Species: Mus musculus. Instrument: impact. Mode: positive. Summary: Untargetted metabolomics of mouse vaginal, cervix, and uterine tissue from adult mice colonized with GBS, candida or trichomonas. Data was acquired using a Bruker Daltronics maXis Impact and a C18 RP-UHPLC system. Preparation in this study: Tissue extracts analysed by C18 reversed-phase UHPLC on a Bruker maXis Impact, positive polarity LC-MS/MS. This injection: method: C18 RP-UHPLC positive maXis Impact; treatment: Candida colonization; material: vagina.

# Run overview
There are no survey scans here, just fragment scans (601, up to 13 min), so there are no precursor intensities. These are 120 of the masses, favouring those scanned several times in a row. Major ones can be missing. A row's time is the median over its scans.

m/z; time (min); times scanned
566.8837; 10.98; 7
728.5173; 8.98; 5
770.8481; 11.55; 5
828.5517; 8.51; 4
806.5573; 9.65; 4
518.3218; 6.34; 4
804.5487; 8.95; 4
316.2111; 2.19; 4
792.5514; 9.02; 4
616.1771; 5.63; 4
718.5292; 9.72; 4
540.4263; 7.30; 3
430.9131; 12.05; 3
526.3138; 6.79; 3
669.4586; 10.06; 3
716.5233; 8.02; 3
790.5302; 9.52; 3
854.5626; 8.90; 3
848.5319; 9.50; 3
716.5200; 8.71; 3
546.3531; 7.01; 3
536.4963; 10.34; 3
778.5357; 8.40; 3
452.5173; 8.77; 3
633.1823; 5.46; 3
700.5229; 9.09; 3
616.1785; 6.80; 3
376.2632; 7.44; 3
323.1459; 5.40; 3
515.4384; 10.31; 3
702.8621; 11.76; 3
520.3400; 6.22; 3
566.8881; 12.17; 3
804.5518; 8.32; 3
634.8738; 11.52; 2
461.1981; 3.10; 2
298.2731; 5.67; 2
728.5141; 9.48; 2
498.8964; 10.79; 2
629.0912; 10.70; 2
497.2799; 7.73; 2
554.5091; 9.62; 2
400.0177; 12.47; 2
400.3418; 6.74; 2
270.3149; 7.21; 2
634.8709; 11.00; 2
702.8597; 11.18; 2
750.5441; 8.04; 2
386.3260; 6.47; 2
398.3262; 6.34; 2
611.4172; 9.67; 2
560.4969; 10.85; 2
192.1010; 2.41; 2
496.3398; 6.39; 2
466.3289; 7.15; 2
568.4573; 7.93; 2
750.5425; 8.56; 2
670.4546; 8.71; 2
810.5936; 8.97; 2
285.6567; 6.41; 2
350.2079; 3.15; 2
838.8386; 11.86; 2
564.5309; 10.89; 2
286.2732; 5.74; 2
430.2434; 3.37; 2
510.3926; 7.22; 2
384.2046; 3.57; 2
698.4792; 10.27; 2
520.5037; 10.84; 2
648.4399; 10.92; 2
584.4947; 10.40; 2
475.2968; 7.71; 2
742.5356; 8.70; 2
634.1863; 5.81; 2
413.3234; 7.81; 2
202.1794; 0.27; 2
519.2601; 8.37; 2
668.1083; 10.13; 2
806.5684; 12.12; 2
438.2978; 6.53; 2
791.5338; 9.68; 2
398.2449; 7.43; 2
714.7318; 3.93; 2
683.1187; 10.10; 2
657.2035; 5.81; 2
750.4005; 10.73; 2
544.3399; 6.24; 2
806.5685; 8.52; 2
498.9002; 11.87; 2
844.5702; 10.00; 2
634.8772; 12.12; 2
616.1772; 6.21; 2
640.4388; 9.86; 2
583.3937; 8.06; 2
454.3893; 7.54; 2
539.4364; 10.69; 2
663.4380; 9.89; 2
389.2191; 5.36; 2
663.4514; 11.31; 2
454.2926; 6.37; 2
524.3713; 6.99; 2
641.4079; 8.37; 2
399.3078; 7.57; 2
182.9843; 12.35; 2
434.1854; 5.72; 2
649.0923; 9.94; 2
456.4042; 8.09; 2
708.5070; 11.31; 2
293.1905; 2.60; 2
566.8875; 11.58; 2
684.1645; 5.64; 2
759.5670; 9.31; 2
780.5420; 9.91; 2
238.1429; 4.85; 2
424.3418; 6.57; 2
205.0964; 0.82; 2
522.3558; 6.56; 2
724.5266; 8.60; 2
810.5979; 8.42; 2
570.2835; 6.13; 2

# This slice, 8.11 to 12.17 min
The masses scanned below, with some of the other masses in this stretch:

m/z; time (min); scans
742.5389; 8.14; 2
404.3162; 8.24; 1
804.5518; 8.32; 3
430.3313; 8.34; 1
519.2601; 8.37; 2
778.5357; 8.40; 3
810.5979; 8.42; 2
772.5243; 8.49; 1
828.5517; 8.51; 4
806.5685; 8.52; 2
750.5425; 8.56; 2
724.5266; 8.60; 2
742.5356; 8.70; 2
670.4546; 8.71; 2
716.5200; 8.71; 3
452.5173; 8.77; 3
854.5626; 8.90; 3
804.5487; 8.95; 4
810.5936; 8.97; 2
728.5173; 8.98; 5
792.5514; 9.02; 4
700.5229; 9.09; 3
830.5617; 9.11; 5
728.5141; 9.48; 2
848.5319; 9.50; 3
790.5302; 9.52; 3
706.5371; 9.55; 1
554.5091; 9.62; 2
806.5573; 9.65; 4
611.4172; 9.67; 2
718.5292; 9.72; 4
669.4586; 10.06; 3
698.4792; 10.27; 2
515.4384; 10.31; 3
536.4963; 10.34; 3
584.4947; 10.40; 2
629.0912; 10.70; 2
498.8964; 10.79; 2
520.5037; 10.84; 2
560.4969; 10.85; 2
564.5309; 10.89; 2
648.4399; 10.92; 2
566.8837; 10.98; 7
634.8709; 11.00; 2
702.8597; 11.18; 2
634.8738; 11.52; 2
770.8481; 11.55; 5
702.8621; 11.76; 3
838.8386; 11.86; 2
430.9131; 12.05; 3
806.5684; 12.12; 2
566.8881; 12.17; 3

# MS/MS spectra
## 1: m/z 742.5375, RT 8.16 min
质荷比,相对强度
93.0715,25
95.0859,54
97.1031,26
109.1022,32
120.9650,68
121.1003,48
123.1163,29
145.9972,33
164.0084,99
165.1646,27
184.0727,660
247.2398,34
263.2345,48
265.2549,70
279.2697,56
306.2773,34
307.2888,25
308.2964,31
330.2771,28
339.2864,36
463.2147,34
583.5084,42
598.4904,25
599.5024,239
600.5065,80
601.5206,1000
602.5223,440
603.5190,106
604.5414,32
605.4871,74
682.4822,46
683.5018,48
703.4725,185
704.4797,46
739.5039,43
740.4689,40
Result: Composition C41H77NO8P+; not identified further. Estimated probability 0.99. Likely class: Glycerophospholipids.
Peaks:
- 95.0859: C7H11+
- 121.1003: C9H13+
- 184.0727: C5H15NO4P+
- 279.2697: C19H35O+
- 583.5084: C39H67O3+
- 599.5024: C39H67O4+
- 601.5206: C39H69O4+ (loss of C2H8NO4P)
- 605.4871: C34H70O6P+ (loss of C7H7NO2)
- 682.4822: C38H69NO7P+ (loss of C3H8O)
- 683.5018: C39H72O7P+ (loss of C2H5NO)

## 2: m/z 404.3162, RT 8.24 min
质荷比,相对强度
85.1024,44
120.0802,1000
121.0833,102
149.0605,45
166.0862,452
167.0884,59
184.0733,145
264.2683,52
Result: Phe-C16:0, C25H41NO3, [M+H]+, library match (level 2). SMILES C(=O)(O)C(Cc1ccccc1)NC(=O)CCCCCCCCCCCCCCC The isomer FA 16:0 amide of phenylalanine fits about as well.
Peaks:
- 120.0802: C8H10N+
- 149.0605: C9H9O2+
- 166.0862: C9H12NO2+

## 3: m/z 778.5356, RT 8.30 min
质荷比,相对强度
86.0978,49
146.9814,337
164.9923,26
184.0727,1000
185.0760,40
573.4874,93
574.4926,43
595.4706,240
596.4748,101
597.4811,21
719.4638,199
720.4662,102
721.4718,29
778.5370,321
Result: Lipid PC 36:6 (C44H76NO8P, [M+H]+); chains and positions are not fixed. Estimated probability 0.99.
Peaks:
- 184.0727: C5H15NO4P+
- 573.4874: C37H65O4+
- 719.4638: C41H68O8P+ (loss of C3H9N)
- 778.5370: C44H77NO8P+ precursor

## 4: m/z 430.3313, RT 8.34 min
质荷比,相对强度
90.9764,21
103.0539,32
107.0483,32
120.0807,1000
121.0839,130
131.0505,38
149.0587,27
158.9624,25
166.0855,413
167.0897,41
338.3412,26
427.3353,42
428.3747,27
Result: C27H44NO3+; most likely C27H43NO3 as [M+H]+. No structure assigned. Estimated probability 0.99. Likely class: Carboxylic acids and derivatives.
Peaks:
- 120.0807: C8H10N+
- 166.0855: C9H12NO2+

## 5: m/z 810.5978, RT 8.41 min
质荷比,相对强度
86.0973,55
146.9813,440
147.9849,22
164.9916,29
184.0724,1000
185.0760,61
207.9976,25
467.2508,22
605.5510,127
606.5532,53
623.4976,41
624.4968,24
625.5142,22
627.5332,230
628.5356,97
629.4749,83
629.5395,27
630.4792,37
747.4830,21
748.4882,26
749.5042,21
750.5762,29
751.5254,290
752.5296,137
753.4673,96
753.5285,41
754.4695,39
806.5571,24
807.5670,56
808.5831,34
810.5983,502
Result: Composition C44H86NNaO8P+; not identified further. Estimated probability 0.95. Likely class: Glycerophospholipids.
Peaks:
- 86.0973: C5H12N+
- 146.9813: C2H5NaO4P+
- 751.5254: C41H77NaO8P+ (loss of C3H9N)
- 810.5983: C44H86NNaO8P+ precursor

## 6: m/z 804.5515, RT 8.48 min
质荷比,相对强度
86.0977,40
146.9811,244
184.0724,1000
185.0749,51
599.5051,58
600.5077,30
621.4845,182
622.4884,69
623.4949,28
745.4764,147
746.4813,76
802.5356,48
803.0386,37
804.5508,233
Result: Lipid PC 38:7 (C46H78NO8P, [M+H]+); chains and positions are not fixed. Estimated probability 0.94.
Peaks:
- 184.0724: C5H15NO4P+
- 599.5051: C39H67O4+
- 745.4764: C43H70O8P+ (loss of C3H9N)
- 804.5508: C46H79NO8P+ precursor

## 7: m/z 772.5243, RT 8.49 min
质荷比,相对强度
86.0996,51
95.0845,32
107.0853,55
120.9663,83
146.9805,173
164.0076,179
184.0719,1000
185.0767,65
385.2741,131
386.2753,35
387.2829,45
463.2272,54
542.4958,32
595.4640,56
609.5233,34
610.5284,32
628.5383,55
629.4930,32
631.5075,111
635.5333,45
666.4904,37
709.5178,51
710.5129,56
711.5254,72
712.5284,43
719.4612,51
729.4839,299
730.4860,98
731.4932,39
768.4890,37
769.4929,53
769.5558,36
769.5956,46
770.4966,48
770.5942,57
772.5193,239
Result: Composition C43H76NNaO7P+; not identified further. Estimated probability 0.94. Likely class: Glycerophospholipids. Another ion of the same compound would help confirm this.
Peaks:
- 107.0853: C8H11+
- 164.0076: C2H8NNaO4P+
- 184.0719: C10H11NNaO+
- 385.2741: C25H37O3+
- 635.5333: C41H72NaO3+ (loss of C2H4NO4P)
- 729.4839: C41H71NaO7P+ (loss of C2H5N)
- 772.5193: C43H76NNaO7P+ precursor

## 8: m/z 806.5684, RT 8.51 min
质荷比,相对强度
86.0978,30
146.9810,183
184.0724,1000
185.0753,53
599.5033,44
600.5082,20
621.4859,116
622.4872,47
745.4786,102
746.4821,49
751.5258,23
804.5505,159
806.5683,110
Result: C46H81NO8P+; most likely C46H80NO8P as [M+H]+. No structure assigned. Estimated probability 0.94. Likely class: Glycerophospholipids.
Peaks:
- 184.0724: C5H15NO4P+
- 599.5033: C39H67O4+
- 806.5683: C46H81NO8P+ precursor

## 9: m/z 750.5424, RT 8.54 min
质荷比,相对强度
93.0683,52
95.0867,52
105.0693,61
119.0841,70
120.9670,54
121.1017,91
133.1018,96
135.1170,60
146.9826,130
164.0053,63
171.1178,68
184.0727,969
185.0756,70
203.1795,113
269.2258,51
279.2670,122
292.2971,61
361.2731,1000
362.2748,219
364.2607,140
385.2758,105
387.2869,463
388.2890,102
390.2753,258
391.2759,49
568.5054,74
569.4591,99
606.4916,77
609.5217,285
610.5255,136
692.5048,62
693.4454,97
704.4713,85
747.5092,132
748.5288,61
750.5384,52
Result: Composition C43H77NO7P+; not identified further. Estimated probability 0.99. Likely class: Glycerophospholipids.
Peaks:
- 105.0693: C8H9+
- 121.1017: C9H13+
- 133.1018: C10H13+
- 135.1170: C10H15+
- 184.0727: C5H15NO4P+
- 203.1795: C15H23+
- 269.2258: C20H29+
- 279.2670: C19H35O+
- 361.2731: C23H37O3+
- 364.2607: C18H39NO4P+
- 387.2869: C25H39O3+
- 390.2753: C20H41NO4P+
- 692.5048: C40H71NO6P+ (loss of C3H6O)
- 750.5384: C43H77NO7P+ precursor

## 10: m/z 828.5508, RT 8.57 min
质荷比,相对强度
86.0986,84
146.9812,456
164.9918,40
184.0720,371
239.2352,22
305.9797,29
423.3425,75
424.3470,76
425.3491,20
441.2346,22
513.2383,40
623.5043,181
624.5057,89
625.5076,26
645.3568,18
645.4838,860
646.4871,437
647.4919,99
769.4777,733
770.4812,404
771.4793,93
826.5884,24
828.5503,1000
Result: Elutes with scan 8, and the two masses fit one molecule, C46H80NO8P, as [M+H]+ there and [M+Na]+ here. The ion is then C46H80NNaO8P+.
Peaks:
- 146.9812: C2H5NaO4P+
- 164.9918: C2H7NaO5P+
- 423.3425: C24H48NaO4+
- 513.2383: C27H39NaO6P+
- 769.4777: C43H71NaO8P+ (loss of C3H9N)
- 770.4812: C43H72NaO8P+•
- 828.5503: C46H80NNaO8P+ precursor

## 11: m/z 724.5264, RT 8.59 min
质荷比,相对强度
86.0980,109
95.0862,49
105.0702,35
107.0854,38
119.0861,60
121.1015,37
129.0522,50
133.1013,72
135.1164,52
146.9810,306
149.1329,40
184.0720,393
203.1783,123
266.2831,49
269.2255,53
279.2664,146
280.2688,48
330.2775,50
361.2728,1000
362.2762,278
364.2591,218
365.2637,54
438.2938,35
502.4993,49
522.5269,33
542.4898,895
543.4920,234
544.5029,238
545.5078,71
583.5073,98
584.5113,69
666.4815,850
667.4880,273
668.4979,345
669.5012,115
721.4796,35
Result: Composition C41H75NO7P+; not identified further. Estimated probability 0.99. Likely class: Glycerophospholipids.
Peaks:
- 95.0862: C7H11+
- 119.0861: C9H11+
- 133.1013: C10H13+
- 135.1164: C10H15+
- 149.1329: C11H17+
- 184.0720: C5H15NO4P+
- 203.1783: C15H23+
- 266.2831: C18H36N+
- 269.2255: C20H29+
- 279.2664: C19H35O+
- 330.2775: C22H36NO+
- 361.2728: C23H37O3+
- 364.2591: C18H39NO4P+
- 502.4993: C34H64NO+
- 583.5073: C39H67O3+ (loss of C2H8NO4P)
- 666.4815: C38H69NO6P+ (loss of C3H6O)
- 668.4979: C38H71NO6P+ (loss of C3H4O)

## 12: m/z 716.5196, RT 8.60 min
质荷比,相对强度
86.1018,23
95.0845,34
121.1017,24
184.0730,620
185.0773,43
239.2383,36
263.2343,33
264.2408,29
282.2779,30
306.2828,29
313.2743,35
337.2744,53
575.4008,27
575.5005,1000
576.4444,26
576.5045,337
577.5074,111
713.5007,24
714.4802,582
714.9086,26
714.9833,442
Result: Composition C39H75NO8P+; not identified further. Estimated probability 1.00. Likely class: Glycerophospholipids.
Peaks:
- 184.0730: C5H15NO4P+
- 337.2744: C21H37O3+
- 575.5005: C37H67O4+ (loss of C2H8NO4P)

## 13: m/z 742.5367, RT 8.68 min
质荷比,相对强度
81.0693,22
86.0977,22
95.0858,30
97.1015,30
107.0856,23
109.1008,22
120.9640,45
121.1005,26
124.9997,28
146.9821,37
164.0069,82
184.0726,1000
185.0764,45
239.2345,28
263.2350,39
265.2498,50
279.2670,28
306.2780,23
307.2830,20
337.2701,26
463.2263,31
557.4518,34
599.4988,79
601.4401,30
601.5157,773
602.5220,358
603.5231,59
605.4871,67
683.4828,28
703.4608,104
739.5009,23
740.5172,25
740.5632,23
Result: Composition C41H77NO8P+; not identified further. Estimated probability 0.99. Likely class: Glycerophospholipids.
Peaks:
- 184.0726: C5H15NO4P+
- 601.5157: C39H69O4+ (loss of C2H8NO4P)
- 605.4871: C34H70O6P+ (loss of C7H7NO2)

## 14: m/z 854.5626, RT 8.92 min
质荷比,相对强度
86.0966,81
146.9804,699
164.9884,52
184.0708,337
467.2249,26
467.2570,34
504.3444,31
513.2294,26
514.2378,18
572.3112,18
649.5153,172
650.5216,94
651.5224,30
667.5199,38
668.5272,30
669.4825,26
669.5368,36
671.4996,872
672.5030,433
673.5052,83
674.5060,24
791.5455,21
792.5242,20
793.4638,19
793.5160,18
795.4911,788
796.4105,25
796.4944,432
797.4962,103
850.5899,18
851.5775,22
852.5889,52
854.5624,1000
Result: C48H82NNaO8P+; most likely C48H82NO8P as [M+Na]+. No structure assigned. Estimated probability 0.96. Likely class: Glycerophospholipids.
Peaks:
- 86.0966: C5H12N+
- 650.5216: C37H74NNaO4P+
- 795.4911: C45H73NaO8P+ (loss of C3H9N)
- 854.5624: C48H82NNaO8P+ precursor

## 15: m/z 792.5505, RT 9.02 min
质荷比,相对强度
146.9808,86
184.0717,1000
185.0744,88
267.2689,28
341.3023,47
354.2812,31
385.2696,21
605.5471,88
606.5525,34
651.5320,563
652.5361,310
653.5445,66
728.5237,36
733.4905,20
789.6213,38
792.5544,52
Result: Composition C45H79NO8P+; not identified further. Estimated probability 0.97. Likely class: Glycerophospholipids.
Peaks:
- 605.5471: C39H73O4+ (loss of C6H6NO4P)

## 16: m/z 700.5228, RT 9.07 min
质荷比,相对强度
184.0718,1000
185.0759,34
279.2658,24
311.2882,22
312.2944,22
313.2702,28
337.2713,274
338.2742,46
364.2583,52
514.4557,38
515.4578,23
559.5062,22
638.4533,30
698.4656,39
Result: Ion formula probably C39H75NO7P+. This scan alone may not settle the call. Estimated probability 0.76.
Peaks:
- 337.2713: C21H37O3+

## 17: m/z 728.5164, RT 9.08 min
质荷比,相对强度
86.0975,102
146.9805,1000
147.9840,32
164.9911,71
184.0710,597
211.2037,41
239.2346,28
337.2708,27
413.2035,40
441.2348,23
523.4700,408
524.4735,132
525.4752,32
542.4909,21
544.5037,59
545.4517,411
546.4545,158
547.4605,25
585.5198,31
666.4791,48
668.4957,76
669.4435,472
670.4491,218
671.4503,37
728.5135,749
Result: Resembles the [M+Na]+ spectrum of PC 34:1 (m/z 782.5670); the precursor differs by -C4H6. Ion C38H76NNaO8P+, neutral C38H76NO8P. The formula is firmer than the structure.
Peaks:
- 413.2035: C19H35NaO6P+
- 441.2348: C21H39NaO6P+
- 545.4517: C33H62NaO4+ (loss of C5H14NO4P)
- 669.4435: C35H67NaO8P+ (loss of C3H9N)
- 728.5135: C38H76NNaO8P+ precursor

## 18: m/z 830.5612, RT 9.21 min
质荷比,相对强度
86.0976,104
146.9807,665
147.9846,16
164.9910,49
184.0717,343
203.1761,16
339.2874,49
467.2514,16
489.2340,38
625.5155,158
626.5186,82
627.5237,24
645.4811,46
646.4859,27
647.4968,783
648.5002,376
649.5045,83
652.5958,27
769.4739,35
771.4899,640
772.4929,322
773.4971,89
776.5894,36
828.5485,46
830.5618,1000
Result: Lipid PC 38:5 (C46H82NO8P, [M+Na]+); chains and positions are not fixed. Estimated probability 0.94.
Peaks:
- 146.9807: C2H5NaO4P+
- 771.4899: C43H73NaO8P+ (loss of C3H9N)
- 772.4929: C42H72NNaO8P+ (loss of C4H10)
- 830.5618: C46H82NNaO8P+ precursor

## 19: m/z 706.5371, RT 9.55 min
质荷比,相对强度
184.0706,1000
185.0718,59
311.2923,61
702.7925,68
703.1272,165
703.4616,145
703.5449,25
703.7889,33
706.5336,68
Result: Composition C38H77NO8P+; not identified further.

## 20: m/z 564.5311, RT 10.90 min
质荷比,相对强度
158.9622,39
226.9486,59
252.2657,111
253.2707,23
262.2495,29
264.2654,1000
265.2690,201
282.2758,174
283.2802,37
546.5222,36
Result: Ion formula probably C36H70NO3+. This scan alone may not settle the call. Much of the strong signal is not assigned to this ion.

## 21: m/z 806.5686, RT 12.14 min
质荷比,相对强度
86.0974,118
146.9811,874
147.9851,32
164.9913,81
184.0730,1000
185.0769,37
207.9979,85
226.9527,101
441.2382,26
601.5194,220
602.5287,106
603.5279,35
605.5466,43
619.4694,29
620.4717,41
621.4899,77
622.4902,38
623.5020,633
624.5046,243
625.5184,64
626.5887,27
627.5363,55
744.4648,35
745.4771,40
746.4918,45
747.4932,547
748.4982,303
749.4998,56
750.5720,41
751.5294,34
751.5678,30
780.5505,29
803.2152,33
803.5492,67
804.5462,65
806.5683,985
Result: C46H81NO8P+; most likely C46H80NO8P as [M+H]+. No structure assigned. Estimated probability 0.90. Likely class: Glycerophospholipids.
Peaks:
- 86.0974: C5H12N+
- 184.0730: C5H15NO4P+
- 601.5194: C39H69O4+
- 605.5466: C39H73O4+
- 627.5363: C41H71O4+ (loss of C5H10NO4P)
- 747.4932: C43H72O8P+ (loss of C3H9N)
- 748.4982: C43H73O8P+•
- 806.5683: C46H81NO8P+ precursor

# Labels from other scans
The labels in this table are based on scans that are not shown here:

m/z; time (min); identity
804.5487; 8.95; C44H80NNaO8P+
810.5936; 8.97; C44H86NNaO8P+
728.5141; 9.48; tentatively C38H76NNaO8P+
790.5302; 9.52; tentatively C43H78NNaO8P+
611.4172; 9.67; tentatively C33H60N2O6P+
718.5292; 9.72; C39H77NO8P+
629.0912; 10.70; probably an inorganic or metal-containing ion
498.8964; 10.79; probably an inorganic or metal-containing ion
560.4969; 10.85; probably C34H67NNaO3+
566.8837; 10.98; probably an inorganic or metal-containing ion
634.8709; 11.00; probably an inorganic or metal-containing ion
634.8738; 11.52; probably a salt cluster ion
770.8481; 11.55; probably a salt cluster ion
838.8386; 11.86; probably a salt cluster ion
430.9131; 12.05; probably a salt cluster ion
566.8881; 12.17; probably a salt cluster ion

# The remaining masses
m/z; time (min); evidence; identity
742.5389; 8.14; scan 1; C41H77NO8P+
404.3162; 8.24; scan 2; putatively Phe-C16:0 or an isomer, C25H41NO3 [M+H]+
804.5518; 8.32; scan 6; PC 38:7, C46H78NO8P [M+H]+
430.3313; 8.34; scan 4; probably C27H43NO3 [M+H]+
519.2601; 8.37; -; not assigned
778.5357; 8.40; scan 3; PC 36:6, C44H76NO8P [M+H]+
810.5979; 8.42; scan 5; C44H86NNaO8P+
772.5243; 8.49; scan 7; probably C43H76NNaO7P+
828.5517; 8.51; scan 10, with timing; probably [M+Na]+ of the molecule that gives 806.5685 (C46H80NO8P)
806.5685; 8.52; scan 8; probably C46H80NO8P [M+H]+
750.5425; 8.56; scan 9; C43H77NO7P+
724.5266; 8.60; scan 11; C41H75NO7P+
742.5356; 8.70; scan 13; C41H77NO8P+
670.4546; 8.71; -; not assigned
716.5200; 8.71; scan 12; C39H75NO8P+
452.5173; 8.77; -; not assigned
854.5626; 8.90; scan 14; probably C48H82NO8P [M+Na]+
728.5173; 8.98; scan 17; probably C38H76NO8P [M+Na]+
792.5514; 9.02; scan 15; C45H79NO8P+
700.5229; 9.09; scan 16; tentatively C39H75NO7P+
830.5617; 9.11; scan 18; PC 38:5, C46H82NO8P [M+Na]+
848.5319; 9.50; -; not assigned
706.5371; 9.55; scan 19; probably C38H77NO8P+
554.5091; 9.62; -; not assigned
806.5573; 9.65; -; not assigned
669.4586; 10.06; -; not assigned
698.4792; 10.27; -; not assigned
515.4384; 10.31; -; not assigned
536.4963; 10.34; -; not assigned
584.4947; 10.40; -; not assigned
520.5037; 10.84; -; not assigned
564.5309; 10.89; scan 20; tentatively C36H70NO3+ (the spectrum may be mixed)
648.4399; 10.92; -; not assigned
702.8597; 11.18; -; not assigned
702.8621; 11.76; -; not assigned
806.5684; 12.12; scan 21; probably C46H80NO8P [M+H]+

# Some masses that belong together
- At 8.52 min, 2 masses probably come from one molecule, C46H80NO8P: 806.5685 [M+H]+ and 828.5517 [M+Na]+.